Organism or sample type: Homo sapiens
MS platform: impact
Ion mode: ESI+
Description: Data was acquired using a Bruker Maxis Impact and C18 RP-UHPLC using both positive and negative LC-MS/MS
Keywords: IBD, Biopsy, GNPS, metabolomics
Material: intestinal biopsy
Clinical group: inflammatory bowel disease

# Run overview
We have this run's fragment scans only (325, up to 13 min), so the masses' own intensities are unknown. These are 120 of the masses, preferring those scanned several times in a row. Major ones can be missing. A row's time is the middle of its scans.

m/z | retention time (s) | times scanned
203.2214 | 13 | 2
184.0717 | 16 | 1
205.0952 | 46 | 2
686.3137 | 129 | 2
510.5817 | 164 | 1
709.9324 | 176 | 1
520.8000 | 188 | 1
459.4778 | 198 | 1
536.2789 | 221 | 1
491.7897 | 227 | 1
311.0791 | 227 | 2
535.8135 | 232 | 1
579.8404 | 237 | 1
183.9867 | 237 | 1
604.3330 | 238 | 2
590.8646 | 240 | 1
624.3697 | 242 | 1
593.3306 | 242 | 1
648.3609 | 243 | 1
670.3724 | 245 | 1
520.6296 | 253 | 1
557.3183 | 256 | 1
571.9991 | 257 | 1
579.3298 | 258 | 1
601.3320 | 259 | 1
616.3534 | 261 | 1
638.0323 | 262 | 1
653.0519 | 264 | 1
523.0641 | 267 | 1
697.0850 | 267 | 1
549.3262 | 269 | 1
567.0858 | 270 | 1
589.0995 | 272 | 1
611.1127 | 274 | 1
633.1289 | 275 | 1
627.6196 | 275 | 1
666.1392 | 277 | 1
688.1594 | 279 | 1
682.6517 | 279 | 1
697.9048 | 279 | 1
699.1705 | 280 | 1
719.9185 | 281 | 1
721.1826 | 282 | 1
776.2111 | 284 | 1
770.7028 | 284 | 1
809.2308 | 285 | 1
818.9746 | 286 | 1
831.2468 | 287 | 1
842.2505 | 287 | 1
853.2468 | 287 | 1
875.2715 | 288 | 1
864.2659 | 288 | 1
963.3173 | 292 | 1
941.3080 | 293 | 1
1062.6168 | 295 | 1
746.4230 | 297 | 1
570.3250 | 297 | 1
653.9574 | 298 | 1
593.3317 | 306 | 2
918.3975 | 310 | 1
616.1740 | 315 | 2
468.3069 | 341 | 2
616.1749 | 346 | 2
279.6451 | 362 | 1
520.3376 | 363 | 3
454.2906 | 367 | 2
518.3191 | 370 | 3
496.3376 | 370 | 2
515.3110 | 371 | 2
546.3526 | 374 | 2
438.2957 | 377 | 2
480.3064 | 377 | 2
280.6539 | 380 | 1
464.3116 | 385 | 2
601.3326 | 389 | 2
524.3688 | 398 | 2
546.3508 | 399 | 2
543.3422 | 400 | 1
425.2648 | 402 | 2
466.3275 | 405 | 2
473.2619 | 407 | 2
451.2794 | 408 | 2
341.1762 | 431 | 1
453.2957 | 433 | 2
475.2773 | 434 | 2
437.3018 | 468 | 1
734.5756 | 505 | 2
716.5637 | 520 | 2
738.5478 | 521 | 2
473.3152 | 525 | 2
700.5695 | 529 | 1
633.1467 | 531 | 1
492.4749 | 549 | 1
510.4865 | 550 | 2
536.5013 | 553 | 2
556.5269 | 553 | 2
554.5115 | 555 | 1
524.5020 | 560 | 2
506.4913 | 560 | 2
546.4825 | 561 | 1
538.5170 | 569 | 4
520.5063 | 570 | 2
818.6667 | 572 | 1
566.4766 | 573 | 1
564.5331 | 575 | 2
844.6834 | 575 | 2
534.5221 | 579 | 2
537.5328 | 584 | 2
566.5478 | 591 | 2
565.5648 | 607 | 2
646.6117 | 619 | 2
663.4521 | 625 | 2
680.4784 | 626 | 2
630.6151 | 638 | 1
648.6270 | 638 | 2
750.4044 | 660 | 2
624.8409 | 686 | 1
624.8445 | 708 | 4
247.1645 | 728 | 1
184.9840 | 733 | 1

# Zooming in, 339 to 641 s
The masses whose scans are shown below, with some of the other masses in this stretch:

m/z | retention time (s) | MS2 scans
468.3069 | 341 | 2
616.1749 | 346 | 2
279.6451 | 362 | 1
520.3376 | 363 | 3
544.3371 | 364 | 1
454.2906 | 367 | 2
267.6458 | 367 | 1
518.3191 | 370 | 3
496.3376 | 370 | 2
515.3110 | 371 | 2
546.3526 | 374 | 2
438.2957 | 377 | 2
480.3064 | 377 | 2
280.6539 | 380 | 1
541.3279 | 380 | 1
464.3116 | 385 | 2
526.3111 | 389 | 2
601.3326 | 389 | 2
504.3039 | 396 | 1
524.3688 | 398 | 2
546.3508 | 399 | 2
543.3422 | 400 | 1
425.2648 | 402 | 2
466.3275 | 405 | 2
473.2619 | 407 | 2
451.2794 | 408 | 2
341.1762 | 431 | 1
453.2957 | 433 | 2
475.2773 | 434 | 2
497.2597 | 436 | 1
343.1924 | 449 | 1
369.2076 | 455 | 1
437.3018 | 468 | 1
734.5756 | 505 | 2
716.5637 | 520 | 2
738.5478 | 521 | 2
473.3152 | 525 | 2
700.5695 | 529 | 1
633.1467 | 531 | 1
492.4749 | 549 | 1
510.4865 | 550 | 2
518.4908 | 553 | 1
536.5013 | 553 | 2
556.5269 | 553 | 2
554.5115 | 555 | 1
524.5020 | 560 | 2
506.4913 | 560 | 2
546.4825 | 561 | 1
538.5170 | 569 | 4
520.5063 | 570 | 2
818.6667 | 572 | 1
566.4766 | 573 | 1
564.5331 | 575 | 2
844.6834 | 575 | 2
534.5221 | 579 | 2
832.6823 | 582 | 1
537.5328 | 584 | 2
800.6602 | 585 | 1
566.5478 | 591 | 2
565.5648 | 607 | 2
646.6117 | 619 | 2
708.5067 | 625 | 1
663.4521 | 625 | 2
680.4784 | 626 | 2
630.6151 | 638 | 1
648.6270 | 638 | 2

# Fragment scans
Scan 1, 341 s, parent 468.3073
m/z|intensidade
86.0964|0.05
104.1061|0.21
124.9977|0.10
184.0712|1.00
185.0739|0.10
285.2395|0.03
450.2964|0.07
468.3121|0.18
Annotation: [M+H]+ of LPC 14:0, C22H46NO7P (rule-based lipid annotation).
Peak formulas, by exact mass:
- 86.0964 C5H12N+
- 104.1061 C5H14NO+
- 184.0712 C5H15NO4P+
- 450.2964 C22H45NO6P+

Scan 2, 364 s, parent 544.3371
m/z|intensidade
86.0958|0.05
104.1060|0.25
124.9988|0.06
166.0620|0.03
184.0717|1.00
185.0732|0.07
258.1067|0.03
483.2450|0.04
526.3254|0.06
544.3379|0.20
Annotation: lysophosphatidylcholine; LPC 20:4; C28H50NO7P; [M+H]+. Double-bond position and branching are not determined.
Peak formulas, by exact mass:
- 86.0958 C5H12N+
- 104.1060 C5H14NO+
- 124.9988 C2H6O4P+
- 184.0717 C5H15NO4P+
- 526.3254 C28H49NO6P+
- 544.3379 precursor

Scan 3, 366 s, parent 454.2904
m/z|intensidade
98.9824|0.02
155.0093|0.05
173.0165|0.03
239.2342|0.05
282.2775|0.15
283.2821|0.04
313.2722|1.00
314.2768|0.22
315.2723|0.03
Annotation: Level 3: LPE 16:0 | C21H44NO7P | [M+H]+.
Peak formulas, by exact mass:
- 155.0093 C3H8O5P+
- 239.2342 C16H31O+
- 282.2775 C18H36NO+
- 313.2722 C19H37O3+

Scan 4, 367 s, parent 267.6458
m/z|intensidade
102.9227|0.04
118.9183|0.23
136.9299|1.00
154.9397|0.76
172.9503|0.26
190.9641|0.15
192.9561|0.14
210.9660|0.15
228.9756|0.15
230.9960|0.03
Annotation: Reads as inorganic or metal-containing ion.

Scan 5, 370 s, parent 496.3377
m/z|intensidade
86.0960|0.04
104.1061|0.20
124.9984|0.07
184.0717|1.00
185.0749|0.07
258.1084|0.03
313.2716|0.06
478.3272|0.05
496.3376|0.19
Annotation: [M+H]+ of LPC 16:0, C24H50NO7P (rule-based lipid annotation).
Peak formulas, by exact mass:
- 86.0960 C5H12N+
- 104.1061 C5H14NO+
- 124.9984 C2H6O4P+
- 184.0717 C5H15NO4P+
- 313.2716 C19H37O3+
- 478.3272 C24H49NO6P+
- 496.3376 precursor

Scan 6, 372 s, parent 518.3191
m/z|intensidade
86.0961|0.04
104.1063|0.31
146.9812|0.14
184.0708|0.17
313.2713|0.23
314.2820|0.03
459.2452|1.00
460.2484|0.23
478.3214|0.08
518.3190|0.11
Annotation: Comes out with scan 5, and the two masses fit one molecule, C24H50NO7P, as [M+H]+ there and [M+Na]+ here. [M+Na]+ of C24H50NO7P. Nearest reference: LPC 16:0; the fit is partial.
Peak formulas, by exact mass:
- 86.0961 C5H12N+
- 104.1063 C5H14NO+
- 146.9812 C2H5NaO4P+
- 313.2713 C19H37O3+
- 459.2452 C21H41NaO7P+
- 518.3190 precursor

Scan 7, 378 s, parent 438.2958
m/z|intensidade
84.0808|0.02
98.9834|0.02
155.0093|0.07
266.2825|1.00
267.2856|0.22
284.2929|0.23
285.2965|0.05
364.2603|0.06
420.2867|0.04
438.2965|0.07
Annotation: C21H44NO6P, seen as [M+H]+: LPE O-16:1.
Peak formulas, by exact mass:
- 84.0808 C5H10N+
- 98.9834 H4O4P+
- 155.0093 C3H8O5P+
- 266.2825 C18H36N+
- 284.2929 C18H38NO+
- 438.2965 precursor

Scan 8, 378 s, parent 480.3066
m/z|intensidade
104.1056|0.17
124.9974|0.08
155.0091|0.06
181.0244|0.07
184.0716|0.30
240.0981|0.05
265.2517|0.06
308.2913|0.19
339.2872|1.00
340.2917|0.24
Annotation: Ion formula C23H47NO7P+; adduct and structure open. Class: Glycerophospholipids.
Peak formulas, by exact mass:
- 104.1056 C5H14NO+
- 155.0091 C3H8O5P+
- 181.0244 C5H10O5P+
- 184.0716 C5H15NO4P+
- 240.0981 C8H19NO5P+
- 265.2517 C18H33O+
- 308.2913 C20H38NO+
- 339.2872 C21H39O3+

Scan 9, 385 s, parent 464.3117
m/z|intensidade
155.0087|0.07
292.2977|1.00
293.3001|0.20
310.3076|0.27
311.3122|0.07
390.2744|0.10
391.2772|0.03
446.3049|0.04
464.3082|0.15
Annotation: Ion C23H47NO6P+, likely [M+H]+ of C23H46NO6P; structure open. Class: Glycerophospholipids.
Peak formulas, by exact mass:
- 155.0087 C3H8O5P+
- 292.2977 C20H38N+
- 310.3076 C20H40NO+
- 390.2744 C20H41NO4P+
- 464.3082 precursor
Possible structures for C23H46NO6P [M+H]+ (probability):
- CCCCCC=CCC=CCCCCCCCCNCCOP(=O)(O)OCC(O)CO (in silico) 0.14
- not listed 0.86

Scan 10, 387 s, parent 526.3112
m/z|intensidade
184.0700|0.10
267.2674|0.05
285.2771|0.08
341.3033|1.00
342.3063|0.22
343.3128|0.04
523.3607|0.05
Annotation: Ion formula C24H49NO9P+; adduct and structure open. Class: Glycerophospholipids.
Peak formulas, by exact mass:
- 267.2674 C18H35O+
- 285.2771 C18H37O2+
- 341.3033 C21H41O3+

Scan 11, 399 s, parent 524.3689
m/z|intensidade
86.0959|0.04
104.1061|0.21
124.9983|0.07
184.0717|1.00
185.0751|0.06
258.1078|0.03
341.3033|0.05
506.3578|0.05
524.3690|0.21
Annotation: LPC 18:0, C26H54NO7P, [M+H]+; lysophosphatidylcholine by its class-specific fragments.
Peak formulas, by exact mass:
- 104.1061 C5H14NO+
- 124.9983 C2H6O4P+
- 184.0717 C5H15NO4P+
- 341.3033 C21H41O3+
- 506.3578 C26H53NO6P+
- 524.3690 precursor

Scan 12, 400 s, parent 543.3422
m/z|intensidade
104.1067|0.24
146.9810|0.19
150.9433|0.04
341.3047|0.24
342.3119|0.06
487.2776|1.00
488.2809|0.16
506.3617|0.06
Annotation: Losses from the precursor: C4H8 to 487.2776. Small ions: 104.1067 C5H14NO+. Possible markers: 104.1067 (choline). No formula scored well. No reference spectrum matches.

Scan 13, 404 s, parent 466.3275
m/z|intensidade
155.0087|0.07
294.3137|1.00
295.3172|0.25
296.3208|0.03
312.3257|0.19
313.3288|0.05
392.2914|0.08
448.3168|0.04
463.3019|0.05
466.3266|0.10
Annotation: Ion C23H49NO6P+, likely [M+H]+ of C23H48NO6P; structure open. Class: Glycerophospholipids.
Peak formulas, by exact mass:
- 155.0087 C3H8O5P+
- 294.3137 C20H40N+
- 448.3168 C23H47NO5P+
- 466.3266 precursor
Possible structures for C23H48NO6P [M+H]+ (probability):
- CCCCCCCCC=CCCCCCCCCNCCOP(=O)(O)OCC(O)CO (in silico) 0.09
- not listed 0.91

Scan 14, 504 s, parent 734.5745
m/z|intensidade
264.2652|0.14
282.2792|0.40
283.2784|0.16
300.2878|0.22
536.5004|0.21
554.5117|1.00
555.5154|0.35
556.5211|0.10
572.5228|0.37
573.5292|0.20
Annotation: Ion C40H80NO10+, likely [M+H]+ of C40H79NO10; structure open. Class: Sphingolipids.
Peak formulas, by exact mass:
- 300.2878 C18H38NO2+
- 536.5004 C34H66NO3+
- 554.5117 C34H68NO4+
- 572.5228 C34H70NO5+

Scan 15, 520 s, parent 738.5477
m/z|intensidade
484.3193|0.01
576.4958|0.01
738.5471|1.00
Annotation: Likely the lipid HexCer 34:1;O3 (C40H77NO9, [M+Na]+). This ion alone may not settle the call.
Peak formulas, by exact mass:
- 484.3193 C24H47NNaO7+
- 576.4958 C36H66NO4+
- 738.5471 precursor

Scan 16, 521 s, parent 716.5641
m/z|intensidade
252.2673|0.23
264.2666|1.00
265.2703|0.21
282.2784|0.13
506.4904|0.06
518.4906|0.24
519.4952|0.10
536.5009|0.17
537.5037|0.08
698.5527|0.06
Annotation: Comes out with scan 15, and the two masses fit one molecule, C40H77NO9, as [M+Na]+ there and [M+H]+ here. So this ion is probably C40H78NO9+.
Peak formulas, by exact mass:
- 252.2673 C17H34N+
- 264.2666 C18H34N+
- 506.4904 C33H64NO2+
- 518.4906 C34H64NO2+
- 536.5009 C34H66NO3+
- 698.5527 C40H76NO8+

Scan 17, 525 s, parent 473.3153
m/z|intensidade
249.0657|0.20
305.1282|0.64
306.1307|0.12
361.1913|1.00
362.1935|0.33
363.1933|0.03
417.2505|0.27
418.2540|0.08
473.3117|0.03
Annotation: Ion C29H46O3P+, likely [M+H]+ of C29H45O3P; structure open. Class: Benzene and substituted derivatives.
Peak formulas, by exact mass:
- 249.0657 C13H14O3P+
- 305.1282 C17H22O3P+
- 361.1913 C21H30O3P+
- 417.2505 C25H38O3P+
- 473.3117 precursor
Possible structures for C29H45O3P [M+H]+ (probability):
- CC(C)(C)c1ccc(OP(C)(=O)Oc2ccc(C(C)(C)C)cc2C(C)(C)C)c(C(C)(C)C)c1 0.25
- bis(2,4-ditert-butylphenyl) methyl phosphite, COP(Oc1ccc(C(C)(C)C)cc1C(C)(C)C)Oc1ccc(C(C)(C)C)cc1C(C)(C)C 0.14
- Cc1cc(C(C)(C)C)c(OP(O)Oc2ccc(C(C)(C)C)cc2C(C)(C)C)c(C(C)(C)C)c1 0.11
- not listed 0.50

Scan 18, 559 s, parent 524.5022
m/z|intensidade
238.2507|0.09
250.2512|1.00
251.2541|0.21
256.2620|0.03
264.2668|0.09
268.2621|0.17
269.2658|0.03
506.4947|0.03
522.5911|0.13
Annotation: Ion C33H66NO3+, likely [M+H]+ of C33H65NO3; structure open.
Peak formulas, by exact mass:
- 238.2507 C16H32N+
- 250.2512 C17H32N+
- 264.2668 C18H34N+
- 268.2621 C17H34NO+

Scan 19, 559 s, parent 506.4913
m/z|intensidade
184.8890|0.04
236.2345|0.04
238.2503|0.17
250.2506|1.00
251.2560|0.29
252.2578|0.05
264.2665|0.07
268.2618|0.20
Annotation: Appears at about the same time as scan 18, and the two masses fit one molecule, C33H65NO3, as [M+H]+ there and [M+H-H2O]+ here. The ion is then C33H64NO2+.
Peak formulas, by exact mass:
- 236.2345 C16H30N+
- 238.2503 C16H32N+
- 250.2506 C17H32N+
- 264.2665 C18H34N+
- 268.2618 C17H34NO+

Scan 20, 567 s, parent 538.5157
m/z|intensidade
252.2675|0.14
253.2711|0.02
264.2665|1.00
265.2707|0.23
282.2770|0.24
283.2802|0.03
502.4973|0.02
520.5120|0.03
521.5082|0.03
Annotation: Lipid: Cer 18:1;O2/16:0 (C34H67NO3, [M+H]+).
Peak formulas, by exact mass:
- 252.2675 C17H34N+
- 264.2665 C18H34N+
- 282.2770 C18H36NO+

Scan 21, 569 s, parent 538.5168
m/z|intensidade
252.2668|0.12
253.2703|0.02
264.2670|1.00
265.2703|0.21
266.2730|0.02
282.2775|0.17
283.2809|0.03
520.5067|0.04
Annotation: [M+H]+ of Cer 18:1;O2/16:0, C34H67NO3 (rule-based lipid annotation). Double-bond positions are not determined.
Peak formulas, by exact mass:
- 252.2668 C17H34N+
- 264.2670 C18H34N+
- 282.2775 C18H36NO+

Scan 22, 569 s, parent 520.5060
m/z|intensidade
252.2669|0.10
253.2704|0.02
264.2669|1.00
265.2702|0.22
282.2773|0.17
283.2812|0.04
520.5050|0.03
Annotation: Elutes with scan 20, and the two masses fit one molecule, C34H67NO3, as [M+H]+ there and [M+H-H2O]+ here. Fragments are those of a ceramide. Mass fits Cer 18:1;O2/16:0, C34H67NO3, as [M+H-H2O]+.
Peak formulas, by exact mass:
- 252.2669 C17H34N+
- 264.2669 C18H34N+
- 282.2773 C18H36NO+
- 520.5050 precursor

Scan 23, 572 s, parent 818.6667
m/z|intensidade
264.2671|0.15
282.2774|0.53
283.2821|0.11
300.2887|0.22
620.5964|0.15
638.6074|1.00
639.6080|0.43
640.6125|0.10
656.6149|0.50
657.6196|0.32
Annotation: Ion formula C46H92NO10+; adduct and structure open. Class: Sphingolipids.
Peak formulas, by exact mass:
- 264.2671 C18H34N+
- 282.2774 C18H36NO+
- 300.2887 C18H38NO2+
- 656.6149 C40H82NO5+

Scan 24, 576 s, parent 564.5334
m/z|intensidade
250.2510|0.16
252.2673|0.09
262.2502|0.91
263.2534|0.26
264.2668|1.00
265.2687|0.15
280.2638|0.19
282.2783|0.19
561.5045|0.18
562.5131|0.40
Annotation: Lipid: Cer 36:2;O2 (C36H69NO3, [M+H]+).
Peak formulas, by exact mass:
- 250.2510 C17H32N+
- 252.2673 C17H34N+
- 262.2502 C18H32N+
- 264.2668 C18H34N+

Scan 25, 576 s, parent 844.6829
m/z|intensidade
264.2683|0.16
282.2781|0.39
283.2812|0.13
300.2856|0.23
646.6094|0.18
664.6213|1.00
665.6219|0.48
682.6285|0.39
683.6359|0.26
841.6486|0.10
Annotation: Ion C48H94NO10+, likely [M+H]+ of C48H93NO10; structure open. Class: Sphingolipids.
Peak formulas, by exact mass:
- 282.2781 C18H36NO+
- 646.6094 C42H80NO3+
- 664.6213 C42H82NO4+
- 682.6285 C42H84NO5+

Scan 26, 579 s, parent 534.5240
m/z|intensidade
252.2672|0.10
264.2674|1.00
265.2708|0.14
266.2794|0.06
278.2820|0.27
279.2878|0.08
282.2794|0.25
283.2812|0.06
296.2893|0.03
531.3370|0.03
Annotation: Cer 18:1;O2/17:0, C35H69NO3, [M+H-H2O]+; ceramide by its class-specific fragments. Double-bond positions are not determined.
Peak formulas, by exact mass:
- 252.2672 C17H34N+
- 264.2674 C18H34N+
- 278.2820 C19H36N+

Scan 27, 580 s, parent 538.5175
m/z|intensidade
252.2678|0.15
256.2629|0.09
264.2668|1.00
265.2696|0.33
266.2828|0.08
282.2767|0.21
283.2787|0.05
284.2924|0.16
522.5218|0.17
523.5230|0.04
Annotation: The fragments point to ceramide: Cer 18:1;O2/16:0, C34H67NO3, [M+H]+.
Peak formulas, by exact mass:
- 264.2668 C18H34N+
- 266.2828 C18H36N+
- 282.2767 C18H36NO+
- 284.2924 C18H38NO+

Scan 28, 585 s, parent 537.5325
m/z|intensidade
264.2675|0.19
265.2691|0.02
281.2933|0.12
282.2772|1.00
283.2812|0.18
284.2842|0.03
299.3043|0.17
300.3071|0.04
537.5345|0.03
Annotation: Best ion formula, uncertain: C34H69N2O2+.
Peak formulas, by exact mass:
- 264.2675 C18H34N+
- 281.2933 C18H37N2+
- 282.2772 C18H36NO+
- 299.3043 C18H39N2O+
- 537.5345 precursor
Possible structures for C34H68N2O2 [M+H]+ (probability):
- N-[2-(hexadecanoylamino)ethyl]hexadecanamide, CCCCCCCCCCCCCCCC(=O)NCCNC(=O)CCCCCCCCCCCCCCC 0.33
- N-(2-aminoethyl)-N-hexadecanoylhexadecanamide, CCCCCCCCCCCCCCCC(=O)N(CCN)C(=O)CCCCCCCCCCCCCCC 0.04
- not listed 0.63

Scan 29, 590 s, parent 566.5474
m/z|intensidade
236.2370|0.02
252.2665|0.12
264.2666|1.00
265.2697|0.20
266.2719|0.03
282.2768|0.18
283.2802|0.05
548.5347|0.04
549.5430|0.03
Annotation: Fragments are those of a ceramide. Mass fits Cer 18:1;O2/18:0, C36H71NO3, as [M+H]+.
Peak formulas, by exact mass:
- 252.2665 C17H34N+
- 264.2666 C18H34N+
- 282.2768 C18H36NO+
- 548.5347 C36H70NO2+

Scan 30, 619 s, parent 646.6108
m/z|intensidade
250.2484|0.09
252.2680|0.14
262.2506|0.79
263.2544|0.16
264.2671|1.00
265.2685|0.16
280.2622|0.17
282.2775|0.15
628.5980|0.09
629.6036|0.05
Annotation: Fragments are those of a ceramide. Mass fits Cer 42:3;O2, C42H79NO3, as [M+H]+. Only the total of carbons and double bonds is known.
Peak formulas, by exact mass:
- 262.2506 C18H32N+
- 264.2671 C18H34N+
- 280.2622 C18H34NO+
- 282.2775 C18H36NO+
- 628.5980 C42H78NO2+

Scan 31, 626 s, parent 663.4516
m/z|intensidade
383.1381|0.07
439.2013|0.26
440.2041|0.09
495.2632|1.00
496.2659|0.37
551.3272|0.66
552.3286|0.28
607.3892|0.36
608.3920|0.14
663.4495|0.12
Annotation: [M+H]+ of Tris(2,4-di-tert-butylphenyl)phosphate (C42H63O4P); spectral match. CC(C)(C)c1ccc(OP(=O)(Oc2ccc(C(C)(C)C)cc2C(C)(C)C)Oc2ccc(C(C)(C)C)cc2C(C)(C)C)c(C(C)(C)C)c1.
Peak formulas, by exact mass:
- 383.1381 C22H24O4P+
- 439.2013 C26H32O4P+
- 495.2632 C30H40O4P+
- 607.3892 C38H56O4P+
- 663.4495 precursor

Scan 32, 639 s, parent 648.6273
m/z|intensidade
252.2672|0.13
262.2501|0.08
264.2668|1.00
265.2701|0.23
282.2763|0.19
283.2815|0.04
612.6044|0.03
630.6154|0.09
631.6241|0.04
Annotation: Cer 18:1;O2/24:1, C42H81NO3, [M+H]+; ceramide by its class-specific fragments.
Peak formulas, by exact mass:
- 252.2672 C17H34N+
- 262.2501 C18H32N+
- 264.2668 C18H34N+
- 282.2763 C18H36NO+
- 630.6154 C42H80NO2+

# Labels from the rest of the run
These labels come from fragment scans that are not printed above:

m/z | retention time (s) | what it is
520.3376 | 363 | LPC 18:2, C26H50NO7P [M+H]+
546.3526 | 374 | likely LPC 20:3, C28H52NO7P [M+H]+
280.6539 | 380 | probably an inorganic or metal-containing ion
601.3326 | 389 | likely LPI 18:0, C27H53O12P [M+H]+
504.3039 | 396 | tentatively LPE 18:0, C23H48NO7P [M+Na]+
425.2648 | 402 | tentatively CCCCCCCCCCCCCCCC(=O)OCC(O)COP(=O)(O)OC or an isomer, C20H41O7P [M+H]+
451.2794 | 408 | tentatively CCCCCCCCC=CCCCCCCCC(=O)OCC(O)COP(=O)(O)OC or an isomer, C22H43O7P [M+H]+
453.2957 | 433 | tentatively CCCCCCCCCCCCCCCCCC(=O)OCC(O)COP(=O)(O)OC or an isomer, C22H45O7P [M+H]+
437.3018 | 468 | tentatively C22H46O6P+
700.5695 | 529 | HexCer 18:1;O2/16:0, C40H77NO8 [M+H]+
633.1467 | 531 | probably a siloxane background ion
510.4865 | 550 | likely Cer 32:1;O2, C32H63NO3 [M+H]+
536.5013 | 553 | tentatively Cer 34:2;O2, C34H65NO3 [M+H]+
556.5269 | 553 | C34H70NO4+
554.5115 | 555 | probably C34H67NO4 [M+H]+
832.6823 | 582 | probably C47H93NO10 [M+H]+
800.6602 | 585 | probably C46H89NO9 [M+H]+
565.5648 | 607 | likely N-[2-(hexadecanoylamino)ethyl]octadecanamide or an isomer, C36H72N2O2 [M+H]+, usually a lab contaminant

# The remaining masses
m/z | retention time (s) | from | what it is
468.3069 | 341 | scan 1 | LPC 14:0, C22H46NO7P [M+H]+
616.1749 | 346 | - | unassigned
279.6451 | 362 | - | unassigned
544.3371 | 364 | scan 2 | LPC 20:4, C28H50NO7P [M+H]+
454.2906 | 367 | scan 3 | LPE 16:0, C21H44NO7P [M+H]+
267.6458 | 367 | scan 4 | probably an inorganic or metal-containing ion
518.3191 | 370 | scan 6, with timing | probably [M+Na]+ of the molecule that gives 496.3376 (LPC 16:0)
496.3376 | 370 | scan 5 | LPC 16:0, C24H50NO7P [M+H]+
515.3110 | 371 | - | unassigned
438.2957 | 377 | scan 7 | putatively LPE O-16:1, C21H44NO6P [M+H]+
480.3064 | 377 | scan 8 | C23H47NO7P+
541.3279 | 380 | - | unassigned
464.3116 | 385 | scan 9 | probably C23H46NO6P [M+H]+
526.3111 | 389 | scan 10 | C24H49NO9P+
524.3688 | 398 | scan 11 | LPC 18:0, C26H54NO7P [M+H]+
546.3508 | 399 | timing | probably [M+Na]+ of the molecule that gives 524.3688 (LPC 18:0)
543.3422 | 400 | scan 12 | unassigned
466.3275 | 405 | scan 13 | probably C23H48NO6P [M+H]+
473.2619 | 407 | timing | probably [M+Na]+ of the molecule that gives 451.2794 (tentatively CCCCCCCCC=CCCCCCCCC(=O)OCC(O)COP(=O)(O)OC or an isomer)
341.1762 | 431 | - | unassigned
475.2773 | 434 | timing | probably [M+Na]+ of the molecule that gives 453.2957 (tentatively CCCCCCCCCCCCCCCCCC(=O)OCC(O)COP(=O)(O)OC or an isomer)
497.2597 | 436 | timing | probably [M+2Na-H]+ of the molecule that gives 453.2957 (tentatively CCCCCCCCCCCCCCCCCC(=O)OCC(O)COP(=O)(O)OC or an isomer)
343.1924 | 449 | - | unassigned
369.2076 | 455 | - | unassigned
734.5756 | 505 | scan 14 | probably C40H79NO10 [M+H]+
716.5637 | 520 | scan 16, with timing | probably [M+H]+ of the molecule that gives 738.5478 (likely HexCer 34:1;O3)
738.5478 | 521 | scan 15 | likely HexCer 34:1;O3, C40H77NO9 [M+Na]+
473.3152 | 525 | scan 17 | probably C29H45O3P [M+H]+
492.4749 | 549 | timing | probably [M+H-H2O]+ of the molecule that gives 510.4865 (likely Cer 32:1;O2)
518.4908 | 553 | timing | probably [M+H-H2O]+ of the molecule that gives 536.5013 (tentatively Cer 34:2;O2)
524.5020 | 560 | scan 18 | probably C33H65NO3 [M+H]+
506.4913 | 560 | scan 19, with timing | probably [M+H-H2O]+ of the molecule that gives 524.5020 (C33H65NO3)
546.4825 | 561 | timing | probably [M+Na]+ of the molecule that gives 524.5020 (C33H65NO3)
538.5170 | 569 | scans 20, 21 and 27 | Cer 18:1;O2/16:0, C34H67NO3 [M+H]+
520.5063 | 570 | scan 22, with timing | probably [M+H-H2O]+ of the molecule that gives 538.5170 (Cer 18:1;O2/16:0)
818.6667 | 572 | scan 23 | C46H92NO10+
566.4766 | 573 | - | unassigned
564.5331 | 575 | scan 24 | Cer 36:2;O2, C36H69NO3 [M+H]+
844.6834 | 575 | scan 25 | probably C48H93NO10 [M+H]+
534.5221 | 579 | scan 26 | Cer 18:1;O2/17:0, C35H69NO3 [M+H-H2O]+
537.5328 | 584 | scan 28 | tentatively C34H69N2O2+
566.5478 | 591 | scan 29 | Cer 18:1;O2/18:0, C36H71NO3 [M+H]+
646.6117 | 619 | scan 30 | Cer 42:3;O2, C42H79NO3 [M+H]+
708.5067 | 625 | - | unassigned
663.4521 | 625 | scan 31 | putatively Tris(2,4-di-tert-butylphenyl)phosphate, C42H63O4P [M+H]+, usually a lab contaminant
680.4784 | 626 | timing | probably [M+NH4]+ of the molecule that gives 663.4521 (putatively Tris(2,4-di-tert-butylphenyl)phosphate), usually a lab contaminant
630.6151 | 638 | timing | probably [M+H-H2O]+ of the molecule that gives 648.6270 (Cer 18:1;O2/24:1)
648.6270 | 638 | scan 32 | Cer 18:1;O2/24:1, C42H81NO3 [M+H]+

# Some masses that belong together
- At 370 s, 2 masses probably come from one molecule, LPC 16:0 (C24H50NO7P): 496.3376 [M+H]+ and 518.3191 [M+Na]+.
- At 398 s, 2 masses probably come from one molecule, LPC 18:0 (C26H54NO7P): 524.3688 [M+H]+ and 546.3508 [M+Na]+.
- At 408 s, 2 masses probably come from one molecule, tentatively CCCCCCCCC=CCCCCCCCC(=O)OCC(O)COP(=O)(O)OC or an isomer (C22H43O7P): 451.2794 [M+H]+ and 473.2619 [M+Na]+.
- At 433 s, 3 masses probably come from one molecule, tentatively CCCCCCCCCCCCCCCCCC(=O)OCC(O)COP(=O)(O)OC or an isomer (C22H45O7P): 453.2957 [M+H]+, 475.2773 [M+Na]+ and 497.2597 [M+2Na-H]+.
- At 521 s, 2 masses probably come from one molecule, likely HexCer 34:1;O3 (C40H77NO9): 738.5478 [M+Na]+ and 716.5637 [M+H]+.
- At 550 s, 2 masses probably come from one molecule, likely Cer 32:1;O2 (C32H63NO3): 510.4865 [M+H]+ and 492.4749 [M+H-H2O]+.
- At 553 s, 2 masses probably come from one molecule, tentatively Cer 34:2;O2 (C34H65NO3): 536.5013 [M+H]+ and 518.4908 [M+H-H2O]+.
- At 560 s, 3 masses probably come from one molecule, C33H65NO3: 524.5020 [M+H]+, 546.4825 [M+Na]+ and 506.4913 [M+H-H2O]+.
- At 569 s, 2 masses probably come from one molecule, Cer 18:1;O2/16:0 (C34H67NO3): 538.5170 [M+H]+ and 520.5063 [M+H-H2O]+.
- At 625 s, 2 masses probably come from one molecule, putatively Tris(2,4-di-tert-butylphenyl)phosphate (C42H63O4P), usually a lab contaminant: 663.4521 [M+H]+ and 680.4784 [M+NH4]+.
- At 638 s, 2 masses probably come from one molecule, Cer 18:1;O2/24:1 (C42H81NO3): 648.6270 [M+H]+ and 630.6151 [M+H-H2O]+.